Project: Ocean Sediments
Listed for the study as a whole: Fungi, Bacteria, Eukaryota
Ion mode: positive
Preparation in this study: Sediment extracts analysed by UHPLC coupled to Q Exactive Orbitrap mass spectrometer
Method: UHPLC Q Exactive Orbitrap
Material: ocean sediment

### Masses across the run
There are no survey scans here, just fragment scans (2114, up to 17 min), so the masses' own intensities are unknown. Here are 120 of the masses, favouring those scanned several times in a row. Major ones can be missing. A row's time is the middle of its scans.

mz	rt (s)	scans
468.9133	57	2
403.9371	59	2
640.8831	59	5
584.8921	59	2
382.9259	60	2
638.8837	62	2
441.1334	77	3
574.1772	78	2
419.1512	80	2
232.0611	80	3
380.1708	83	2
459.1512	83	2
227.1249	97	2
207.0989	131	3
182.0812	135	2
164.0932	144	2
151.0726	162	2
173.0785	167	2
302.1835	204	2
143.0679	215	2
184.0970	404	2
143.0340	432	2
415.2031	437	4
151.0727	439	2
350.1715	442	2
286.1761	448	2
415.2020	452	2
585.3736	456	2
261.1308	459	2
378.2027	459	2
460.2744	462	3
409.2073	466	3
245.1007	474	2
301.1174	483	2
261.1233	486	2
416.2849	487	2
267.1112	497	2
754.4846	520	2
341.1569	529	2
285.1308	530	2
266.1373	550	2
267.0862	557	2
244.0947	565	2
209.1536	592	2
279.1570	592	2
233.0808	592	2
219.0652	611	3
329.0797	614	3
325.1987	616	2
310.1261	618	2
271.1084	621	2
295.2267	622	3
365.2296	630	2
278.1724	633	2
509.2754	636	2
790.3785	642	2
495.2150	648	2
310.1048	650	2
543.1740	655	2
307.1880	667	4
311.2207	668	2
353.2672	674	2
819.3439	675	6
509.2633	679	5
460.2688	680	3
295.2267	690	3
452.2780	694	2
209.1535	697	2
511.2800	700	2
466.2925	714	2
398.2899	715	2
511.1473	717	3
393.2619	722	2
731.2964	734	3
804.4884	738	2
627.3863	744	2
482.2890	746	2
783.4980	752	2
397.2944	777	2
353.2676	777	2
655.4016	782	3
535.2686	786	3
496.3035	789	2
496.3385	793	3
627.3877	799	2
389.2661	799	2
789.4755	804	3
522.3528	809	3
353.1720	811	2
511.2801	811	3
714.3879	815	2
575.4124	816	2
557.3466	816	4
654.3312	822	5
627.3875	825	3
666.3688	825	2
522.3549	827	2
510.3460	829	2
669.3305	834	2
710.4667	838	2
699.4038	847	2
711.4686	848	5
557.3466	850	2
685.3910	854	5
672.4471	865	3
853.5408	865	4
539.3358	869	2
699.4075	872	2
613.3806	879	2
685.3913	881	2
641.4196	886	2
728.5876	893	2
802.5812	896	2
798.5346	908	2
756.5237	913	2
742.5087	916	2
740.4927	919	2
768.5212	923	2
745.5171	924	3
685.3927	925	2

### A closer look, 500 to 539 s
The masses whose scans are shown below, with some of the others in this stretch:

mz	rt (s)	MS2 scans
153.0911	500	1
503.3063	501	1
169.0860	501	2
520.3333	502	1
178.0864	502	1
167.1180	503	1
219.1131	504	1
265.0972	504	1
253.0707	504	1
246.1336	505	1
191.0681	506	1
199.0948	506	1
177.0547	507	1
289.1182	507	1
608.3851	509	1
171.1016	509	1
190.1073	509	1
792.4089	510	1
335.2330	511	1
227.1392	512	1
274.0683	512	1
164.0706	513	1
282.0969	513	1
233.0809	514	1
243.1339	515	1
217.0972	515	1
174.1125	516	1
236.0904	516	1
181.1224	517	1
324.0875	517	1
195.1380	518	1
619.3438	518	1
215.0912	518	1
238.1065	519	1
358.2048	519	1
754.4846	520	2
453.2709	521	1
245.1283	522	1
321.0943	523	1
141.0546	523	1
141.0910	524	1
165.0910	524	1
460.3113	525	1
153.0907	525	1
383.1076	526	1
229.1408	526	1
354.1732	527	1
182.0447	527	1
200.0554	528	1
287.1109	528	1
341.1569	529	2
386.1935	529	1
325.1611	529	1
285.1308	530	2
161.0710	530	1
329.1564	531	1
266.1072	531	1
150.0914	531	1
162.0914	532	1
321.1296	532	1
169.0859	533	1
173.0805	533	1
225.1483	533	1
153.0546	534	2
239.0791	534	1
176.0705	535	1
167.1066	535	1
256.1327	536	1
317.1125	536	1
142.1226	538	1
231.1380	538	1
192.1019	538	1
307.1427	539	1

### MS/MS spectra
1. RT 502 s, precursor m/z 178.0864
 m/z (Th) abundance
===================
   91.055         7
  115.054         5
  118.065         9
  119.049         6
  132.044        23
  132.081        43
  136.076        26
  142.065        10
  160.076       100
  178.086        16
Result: Ion C10H12NO2+, likely [M+H]+ of C10H11NO2; structure open. Confidence 0.89.
Assigned peaks:
  178.086 = C10H12NO2+ (precursor)
  160.076 = C10H10NO+
  142.065 = C10H8N+
  136.076 = C8H10NO+
  132.081 = C9H10N+
  132.044 = C8H6NO+
  119.049 = C8H7O+
  118.065 = C8H8N+
  115.054 = C9H7+
  91.055 = C7H7+
Candidates for C10H11NO2 [M+H]+, with the chance of each:
  3-(2-hydroxyethyl)-1,3-dihydroindol-2-one, O=C1Nc2ccccc2C1CCO, p=0.09
  3-hydroxy-1,3,4,5-tetrahydro-1-benzazepin-2-one, O=C1Nc2ccccc2CCC1O, p=0.08
  3a-Hydroxyfuroindoline, OC12CCOC1Nc1ccccc12, p=0.04
  CC1c2ccccc2NC(=O)C1O (in silico), p=0.03
  something else, p=0.76

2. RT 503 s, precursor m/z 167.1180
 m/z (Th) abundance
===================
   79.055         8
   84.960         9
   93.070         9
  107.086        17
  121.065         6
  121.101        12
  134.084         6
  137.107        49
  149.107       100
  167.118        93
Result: Ion formula C9H15N2O+; adduct and structure open. Confidence 0.99.
Assigned peaks:
  167.118 = C9H15N2O+ (precursor)
  149.107 = C9H13N2+
  137.107 = C8H13N2+
  121.065 = C8H9O+
  107.086 = C8H11+
  93.070 = C7H9+
  79.055 = C6H7+

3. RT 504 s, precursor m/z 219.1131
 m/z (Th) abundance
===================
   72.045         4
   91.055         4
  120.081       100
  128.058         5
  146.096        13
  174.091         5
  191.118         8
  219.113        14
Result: Ion formula C12H15N2O2+; adduct and structure open. Confidence 1.00. Class: Carboxylic acids and derivatives.
Assigned peaks:
  219.113 = C12H15N2O2+ (precursor)
  191.118 = C11H15N2O+
  174.091 = C11H12NO+
  146.096 = C10H12N+
  120.081 = C8H10N+
Candidates for C12H14N2O2 [M+H]+, with the chance of each:
  Cyclo(L-Phe-Ala), CC1NC(=O)C(Cc2ccccc2)NC1=O, p=0.46
  something else, p=0.54

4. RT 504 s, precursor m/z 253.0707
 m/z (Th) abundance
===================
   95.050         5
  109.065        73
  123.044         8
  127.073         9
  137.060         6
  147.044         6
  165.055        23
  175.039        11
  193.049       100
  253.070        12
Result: Ion C12H13O6+, likely [M+H]+ of C12H12O6; structure open. Confidence 0.86.
Assigned peaks:
  253.070 = C12H13O6+ (precursor)
  193.049 = C10H9O4+
  175.039 = C10H7O3+
  165.055 = C9H9O3+
  147.044 = C9H7O2+
  137.060 = C8H9O2+
  123.044 = C7H7O2+
  109.065 = C7H9O+
  95.050 = C6H7O+

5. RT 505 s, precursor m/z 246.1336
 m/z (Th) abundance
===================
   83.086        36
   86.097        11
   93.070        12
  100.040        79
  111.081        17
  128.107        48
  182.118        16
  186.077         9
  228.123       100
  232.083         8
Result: Ion C11H20NO5+, likely [M+H]+ of C11H19NO5; structure open. Confidence 0.98. Class: Fatty Acyls.
Assigned peaks:
  228.123 = C11H18NO4+
  186.077 = C8H12NO4+
  182.118 = C10H16NO2+
  128.107 = C7H14NO+
  111.081 = C7H11O+
  100.040 = C4H6NO2+
  93.070 = C7H9+
  86.097 = C5H12N+
  83.086 = C6H11+
Candidates for C11H19NO5 [M+H]+, with the chance of each:
  O=C(O)CCCCCCNC(=O)CCC(=O)O (in silico), p=0.14
  6-(3-carboxypropanoylamino)-2-methylhexanoic acid, CC(CCCCNC(=O)CCC(=O)O)C(=O)O, p=0.05
  something else, p=0.81

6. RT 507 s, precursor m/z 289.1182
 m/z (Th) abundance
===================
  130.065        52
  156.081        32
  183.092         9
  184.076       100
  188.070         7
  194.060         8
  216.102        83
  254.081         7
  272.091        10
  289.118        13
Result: Ion C15H17N2O4+; neutral C15H16N2O4, RDBE 9; structure open.
Assigned peaks:
  289.118 = C15H17N2O4+ (precursor)
  272.091 = C15H14NO4+
  254.081 = C15H12NO3+
  216.102 = C13H14NO2+
  194.060 = C13H8NO+
  188.070 = C11H10NO2+
  184.076 = C12H10NO+
  183.092 = C12H11N2+
  156.081 = C11H10N+
  130.065 = C9H8N+

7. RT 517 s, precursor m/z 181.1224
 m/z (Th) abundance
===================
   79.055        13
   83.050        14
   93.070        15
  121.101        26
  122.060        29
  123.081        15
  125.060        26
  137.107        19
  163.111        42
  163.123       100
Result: Ion C11H17O2+, likely [M+H]+ of C11H16O2; structure open.

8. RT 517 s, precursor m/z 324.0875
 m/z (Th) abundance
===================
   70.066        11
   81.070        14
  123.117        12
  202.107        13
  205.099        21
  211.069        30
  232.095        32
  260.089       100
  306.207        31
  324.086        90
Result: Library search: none. Formula: undetermined. Fragments with one fitting formula: 123.117 C9H15+, 81.070 C6H9+, 70.066 C4H8N+.

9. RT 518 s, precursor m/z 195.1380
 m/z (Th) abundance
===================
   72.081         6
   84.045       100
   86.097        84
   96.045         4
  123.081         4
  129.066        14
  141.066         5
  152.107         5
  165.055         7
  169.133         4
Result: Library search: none. Formula: undetermined. Fragments with one fitting formula: 152.107 C9H14NO+, 86.097 C5H12N+, 72.081 C4H10N+. Possible markers: 86.097 (leucine or isoleucine immonium).

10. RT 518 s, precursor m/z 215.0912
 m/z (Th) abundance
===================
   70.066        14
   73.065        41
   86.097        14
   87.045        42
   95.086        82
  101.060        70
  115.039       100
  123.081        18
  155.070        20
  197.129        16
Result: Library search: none. Formula: undetermined. Precursor loses C2H4O2 to 155.070. Fragments with one fitting formula: 155.070 C8H11O3+, 123.081 C8H11O+, 115.039 C5H7O3+, 101.060 C5H9O2+, 95.086 C7H11+, 87.045 C4H7O2+, 73.065 C4H9O+, 70.066 C4H8N+.

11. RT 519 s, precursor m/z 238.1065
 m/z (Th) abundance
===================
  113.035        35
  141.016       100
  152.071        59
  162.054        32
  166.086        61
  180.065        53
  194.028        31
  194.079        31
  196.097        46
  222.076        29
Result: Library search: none. Formula: undetermined. Precursor loses C2H2O to 196.097. Fragments with one fitting formula: 152.071 C8H10NO2+.

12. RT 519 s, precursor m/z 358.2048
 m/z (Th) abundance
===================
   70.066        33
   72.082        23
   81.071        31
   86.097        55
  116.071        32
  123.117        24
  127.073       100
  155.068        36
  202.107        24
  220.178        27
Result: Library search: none. Formula: undetermined. Fragments with one fitting formula: 123.117 C9H15+, 116.071 C5H10NO2+, 86.097 C5H12N+, 81.071 C6H9+, 70.066 C4H8N+. Possible markers: 86.097 (leucine or isoleucine immonium), 70.066 (proline immonium).

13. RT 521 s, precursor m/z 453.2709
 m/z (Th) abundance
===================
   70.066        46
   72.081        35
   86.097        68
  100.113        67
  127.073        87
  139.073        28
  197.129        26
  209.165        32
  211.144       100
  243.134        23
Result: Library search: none. Formula: undetermined. Fragments with one fitting formula: 100.113 C6H14N+, 86.097 C5H12N+, 72.081 C4H10N+, 70.066 C4H8N+. Possible markers: 86.097 (leucine or isoleucine immonium), 70.066 (proline immonium).

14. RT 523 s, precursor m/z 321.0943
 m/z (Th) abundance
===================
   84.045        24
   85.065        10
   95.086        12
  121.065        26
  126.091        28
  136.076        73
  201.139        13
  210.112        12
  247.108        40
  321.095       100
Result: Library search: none. Formula: undetermined. Fragments with one fitting formula: 136.076 C8H10NO+, 126.091 C7H12NO+, 121.065 C8H9O+, 95.086 C7H11+, 85.065 C5H9O+, 84.045 C4H6NO+. Possible markers: 136.076 (tyrosine immonium), 84.045 (glutamate or glutamine fragment).

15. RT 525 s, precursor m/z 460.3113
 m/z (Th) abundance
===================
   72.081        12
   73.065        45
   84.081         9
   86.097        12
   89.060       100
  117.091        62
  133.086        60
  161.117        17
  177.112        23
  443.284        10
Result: Likely PEG-10EO, CCOCCOCCOCCOCCOCCOCCOCCOCCOCCO (C20H42O10, [M+NH4]+). Confidence 0.72. Class: Organooxygen compounds.
Assigned peaks:
  177.112 = C8H17O4+
  161.117 = C8H17O3+ (*CCOCCOCCOCC)
  133.086 = C6H13O3+
  117.091 = C6H13O2+ (*CCOCCOCC)
  89.060 = C4H9O2+
  73.065 = C4H9O+ (*CCOCC)
Candidates for C20H42O10 [M+NH4]+, with the chance of each:
  PEG-10EO, CCOCCOCCOCCOCCOCCOCCOCCOCCOCCO, p=0.72
  something else, p=0.28

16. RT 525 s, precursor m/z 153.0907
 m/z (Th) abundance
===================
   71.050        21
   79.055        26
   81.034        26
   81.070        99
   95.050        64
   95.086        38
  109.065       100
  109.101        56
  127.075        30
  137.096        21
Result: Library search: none. Formula: undetermined. Precursor loses CO2 to 109.101. Fragments with one fitting formula: 137.096 C9H13O+, 109.101 C8H13+, 109.065 C7H9O+, 95.086 C7H11+, 95.050 C6H7O+, 81.070 C6H9+, 81.034 C5H5O+, 79.055 C6H7+, 71.050 C4H7O+.

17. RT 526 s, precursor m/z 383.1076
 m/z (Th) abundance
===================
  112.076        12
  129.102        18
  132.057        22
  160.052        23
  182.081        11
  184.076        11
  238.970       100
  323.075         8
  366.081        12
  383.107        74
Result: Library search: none. Formula candidates: C16H24BrN4O2+, score 0.19. Precursor loses NH3 to 366.081. Fragments with one fitting formula: 129.102 C6H13N2O+, 112.076 C6H10NO+.

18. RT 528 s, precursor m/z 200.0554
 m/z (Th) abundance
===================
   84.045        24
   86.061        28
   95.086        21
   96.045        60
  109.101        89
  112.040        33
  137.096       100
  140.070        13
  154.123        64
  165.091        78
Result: Best ion formula, uncertain: C8H10NO5+. Much of the strong signal is not assigned to this ion.

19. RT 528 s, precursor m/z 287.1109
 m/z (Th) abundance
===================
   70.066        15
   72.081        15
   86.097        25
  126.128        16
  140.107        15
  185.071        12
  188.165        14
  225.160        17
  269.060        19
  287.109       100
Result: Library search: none. Formula: undetermined. Fragments with one fitting formula: 140.107 C8H14NO+, 86.097 C5H12N+, 72.081 C4H10N+, 70.066 C4H8N+. Possible markers: 86.097 (leucine or isoleucine immonium), 70.066 (proline immonium).

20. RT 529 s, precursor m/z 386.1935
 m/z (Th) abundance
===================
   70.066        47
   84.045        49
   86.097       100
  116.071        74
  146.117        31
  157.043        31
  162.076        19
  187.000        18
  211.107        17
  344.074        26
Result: Best ion formula, uncertain: C17H28N3O7+. This scan alone may not settle the call. Confidence 0.55.
Assigned peaks:
  211.107 = C10H15N2O3+
  187.000 = C5H3N2O6+
  162.076 = C6H12NO4+
  146.117 = C7H16NO2+
  116.071 = C5H10NO2+
  86.097 = C5H12N+
  84.045 = C4H6NO+
  70.066 = C4H8N+

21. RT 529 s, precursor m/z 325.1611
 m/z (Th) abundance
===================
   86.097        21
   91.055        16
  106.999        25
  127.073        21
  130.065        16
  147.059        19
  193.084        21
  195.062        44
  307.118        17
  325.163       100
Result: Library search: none. Formula: undetermined. Fragments with one fitting formula: 91.055 C7H7+, 86.097 C5H12N+. Possible markers: 91.055 (benzyl or tropylium), 86.097 (leucine or isoleucine immonium).

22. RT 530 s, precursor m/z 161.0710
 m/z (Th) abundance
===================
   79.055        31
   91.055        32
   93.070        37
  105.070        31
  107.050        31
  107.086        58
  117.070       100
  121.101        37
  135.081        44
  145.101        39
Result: Best ion formula, uncertain: C9H9N2O+.

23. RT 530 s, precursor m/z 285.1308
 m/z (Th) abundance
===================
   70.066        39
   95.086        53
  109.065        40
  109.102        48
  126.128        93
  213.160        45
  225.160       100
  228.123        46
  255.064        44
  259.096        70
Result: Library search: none. Formula: undetermined. Fragments with one fitting formula: 126.128 C8H16N+, 109.102 C8H13+, 109.065 C7H9O+, 95.086 C7H11+, 70.066 C4H8N+. Possible markers: 70.066 (proline immonium).

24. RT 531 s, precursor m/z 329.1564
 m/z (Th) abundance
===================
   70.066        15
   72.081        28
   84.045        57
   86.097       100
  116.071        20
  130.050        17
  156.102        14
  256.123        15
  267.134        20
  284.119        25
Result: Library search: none. Formula: undetermined. Fragments with one fitting formula: 116.071 C5H10NO2+, 86.097 C5H12N+, 84.045 C4H6NO+, 72.081 C4H10N+, 70.066 C4H8N+. Possible markers: 86.097 (leucine or isoleucine immonium), 84.045 (glutamate or glutamine fragment).

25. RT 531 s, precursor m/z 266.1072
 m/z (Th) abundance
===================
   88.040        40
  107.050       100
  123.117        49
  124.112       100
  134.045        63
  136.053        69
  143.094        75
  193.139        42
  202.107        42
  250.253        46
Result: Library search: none. Formula: undetermined. Fragments with one fitting formula: 124.112 C8H14N+, 123.117 C9H15+, 107.050 C7H7O+, 88.040 C3H6NO2+.

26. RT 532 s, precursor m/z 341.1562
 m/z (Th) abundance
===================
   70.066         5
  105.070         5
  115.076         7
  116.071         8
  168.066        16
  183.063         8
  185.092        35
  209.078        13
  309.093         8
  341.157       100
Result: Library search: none. Formula: undetermined. Fragments with one fitting formula: 116.071 C5H10NO2+, 115.076 C6H11O2+, 105.070 C8H9+, 70.066 C4H8N+.

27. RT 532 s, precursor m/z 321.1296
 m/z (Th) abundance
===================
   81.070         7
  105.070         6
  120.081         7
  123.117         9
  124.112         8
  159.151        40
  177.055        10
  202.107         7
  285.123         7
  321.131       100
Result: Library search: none. Formula: undetermined. Fragments with one fitting formula: 123.117 C9H15+, 120.081 C8H10N+, 105.070 C8H9+, 81.070 C6H9+. Possible markers: 120.081 (phenylalanine immonium).

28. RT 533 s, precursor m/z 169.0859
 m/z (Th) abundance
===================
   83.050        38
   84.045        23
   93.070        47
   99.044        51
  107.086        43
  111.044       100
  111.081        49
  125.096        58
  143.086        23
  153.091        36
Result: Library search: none. Formula: undetermined. Precursor loses CO2 to 125.096. Fragments with one fitting formula: 125.096 C8H13O+, 111.081 C7H11O+, 111.044 C6H7O2+, 107.086 C8H11+, 99.044 C5H7O2+, 93.070 C7H9+, 83.050 C5H7O+.

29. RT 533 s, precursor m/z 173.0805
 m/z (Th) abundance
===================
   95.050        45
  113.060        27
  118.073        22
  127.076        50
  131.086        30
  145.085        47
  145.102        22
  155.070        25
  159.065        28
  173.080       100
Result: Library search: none. Formula: undetermined. Precursor loses H2O to 155.070, CH2O2 to 127.076, C2H4O2 to 113.060. Fragments with one fitting formula: 155.070 C8H11O3+, 127.076 C7H11O2+, 113.060 C6H9O2+, 95.050 C6H7O+.

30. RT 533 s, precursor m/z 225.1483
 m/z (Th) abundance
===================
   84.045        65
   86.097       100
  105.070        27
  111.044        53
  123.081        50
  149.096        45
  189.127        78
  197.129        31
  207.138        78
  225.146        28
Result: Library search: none. Formula: undetermined. Precursor loses H2O to 207.138, 2 H2O to 189.127. Fragments with one fitting formula: 149.096 C10H13O+, 123.081 C8H11O+, 111.044 C6H7O2+, 105.070 C8H9+, 86.097 C5H12N+. Possible markers: 86.097 (leucine or isoleucine immonium).

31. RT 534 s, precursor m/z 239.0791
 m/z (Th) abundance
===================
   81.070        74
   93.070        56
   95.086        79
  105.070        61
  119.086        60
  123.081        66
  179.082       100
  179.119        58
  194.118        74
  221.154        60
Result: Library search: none. Formula: undetermined. Fragments with one fitting formula: 123.081 C8H11O+, 119.086 C9H11+, 105.070 C8H9+, 93.070 C7H9+, 81.070 C6H9+.

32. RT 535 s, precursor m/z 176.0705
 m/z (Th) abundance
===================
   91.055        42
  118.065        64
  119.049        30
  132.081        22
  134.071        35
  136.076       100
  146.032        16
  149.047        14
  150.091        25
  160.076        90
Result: Ion formula C10H10NO2+; adduct and structure open. Confidence 1.00.
Assigned peaks:
  149.047 = C8H7NO2+•
  132.081 = C9H10N+
  119.049 = C8H7O+
  118.065 = C8H8N+
  91.055 = C7H7+

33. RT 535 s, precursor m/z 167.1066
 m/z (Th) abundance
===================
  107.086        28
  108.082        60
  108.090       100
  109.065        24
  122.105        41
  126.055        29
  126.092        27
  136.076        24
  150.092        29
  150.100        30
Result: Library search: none. Formula: undetermined. Precursor loses C2H4O2 to 107.086. Fragments with one fitting formula: 136.076 C8H10NO+, 126.092 C7H12NO+, 109.065 C7H9O+, 108.082 C7H10N+, 107.086 C8H11+. Possible markers: 136.076 (tyrosine immonium).

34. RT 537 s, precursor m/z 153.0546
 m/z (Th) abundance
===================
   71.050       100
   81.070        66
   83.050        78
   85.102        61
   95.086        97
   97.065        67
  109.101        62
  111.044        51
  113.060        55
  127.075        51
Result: Ion formula C8H9O3+; adduct and structure open. Confidence 1.00.
Assigned peaks:
  111.044 = C6H7O2+
  97.065 = C6H9O+
  83.050 = C5H7O+
  81.070 = C6H9+
  71.050 = C4H7O+

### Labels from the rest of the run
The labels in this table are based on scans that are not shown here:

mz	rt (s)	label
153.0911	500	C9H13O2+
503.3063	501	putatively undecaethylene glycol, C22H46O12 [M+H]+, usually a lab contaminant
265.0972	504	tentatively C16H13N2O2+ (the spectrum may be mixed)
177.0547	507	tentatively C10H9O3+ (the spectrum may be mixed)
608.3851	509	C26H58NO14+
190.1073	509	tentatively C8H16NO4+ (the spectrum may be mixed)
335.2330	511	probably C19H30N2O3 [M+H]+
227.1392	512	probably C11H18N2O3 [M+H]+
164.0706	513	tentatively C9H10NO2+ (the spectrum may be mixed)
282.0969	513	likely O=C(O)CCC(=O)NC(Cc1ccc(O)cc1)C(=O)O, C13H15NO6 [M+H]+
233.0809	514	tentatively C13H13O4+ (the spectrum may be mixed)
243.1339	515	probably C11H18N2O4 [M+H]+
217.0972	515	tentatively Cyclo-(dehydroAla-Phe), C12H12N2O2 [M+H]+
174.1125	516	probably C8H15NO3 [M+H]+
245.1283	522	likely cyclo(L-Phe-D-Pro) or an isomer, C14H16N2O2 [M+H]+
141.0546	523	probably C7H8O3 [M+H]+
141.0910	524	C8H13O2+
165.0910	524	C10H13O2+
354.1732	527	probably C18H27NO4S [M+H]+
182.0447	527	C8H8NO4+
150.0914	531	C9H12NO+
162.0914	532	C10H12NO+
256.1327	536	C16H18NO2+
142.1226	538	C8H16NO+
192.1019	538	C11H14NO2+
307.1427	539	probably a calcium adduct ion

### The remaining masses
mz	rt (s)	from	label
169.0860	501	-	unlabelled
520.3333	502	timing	probably [M+NH4]+ of the molecule that gives 503.3063 (putatively undecaethylene glycol), usually a lab contaminant
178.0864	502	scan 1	probably C10H11NO2 [M+H]+
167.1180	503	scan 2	C9H15N2O+
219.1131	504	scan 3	C12H15N2O2+
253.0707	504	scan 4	probably C12H12O6 [M+H]+
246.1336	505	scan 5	probably C11H19NO5 [M+H]+
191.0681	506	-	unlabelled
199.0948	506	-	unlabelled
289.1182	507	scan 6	C15H17N2O4+
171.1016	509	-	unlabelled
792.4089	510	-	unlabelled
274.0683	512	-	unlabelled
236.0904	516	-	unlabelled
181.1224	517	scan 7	probably C11H16O2 [M+H]+
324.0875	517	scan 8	unlabelled
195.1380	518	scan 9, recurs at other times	unlabelled (perhaps background, or a peak's tail)
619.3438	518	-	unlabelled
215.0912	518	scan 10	unlabelled
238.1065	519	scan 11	unlabelled
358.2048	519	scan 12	unlabelled
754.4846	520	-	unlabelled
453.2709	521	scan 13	unlabelled
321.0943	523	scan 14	unlabelled
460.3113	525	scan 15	likely PEG-10EO, C20H42O10 [M+NH4]+, usually a lab contaminant
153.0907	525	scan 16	unlabelled
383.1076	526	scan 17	unlabelled
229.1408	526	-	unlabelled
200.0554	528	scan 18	tentatively C8H10NO5+ (the spectrum may be mixed)
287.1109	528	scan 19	unlabelled
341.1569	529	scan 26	unlabelled
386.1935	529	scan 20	tentatively C17H28N3O7+
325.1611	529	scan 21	unlabelled
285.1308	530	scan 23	unlabelled
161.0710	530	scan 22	tentatively C9H9N2O+
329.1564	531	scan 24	unlabelled
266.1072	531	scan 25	unlabelled
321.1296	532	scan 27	unlabelled
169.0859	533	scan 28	unlabelled
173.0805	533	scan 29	unlabelled
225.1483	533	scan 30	unlabelled
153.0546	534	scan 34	C8H9O3+
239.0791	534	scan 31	unlabelled
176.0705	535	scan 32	C10H10NO2+
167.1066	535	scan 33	unlabelled
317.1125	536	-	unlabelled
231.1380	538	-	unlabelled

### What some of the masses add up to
- At 501 s, 2 masses probably come from one molecule, putatively undecaethylene glycol (C22H46O12), usually a lab contaminant: 503.3063 [M+H]+ and 520.3333 [M+NH4]+.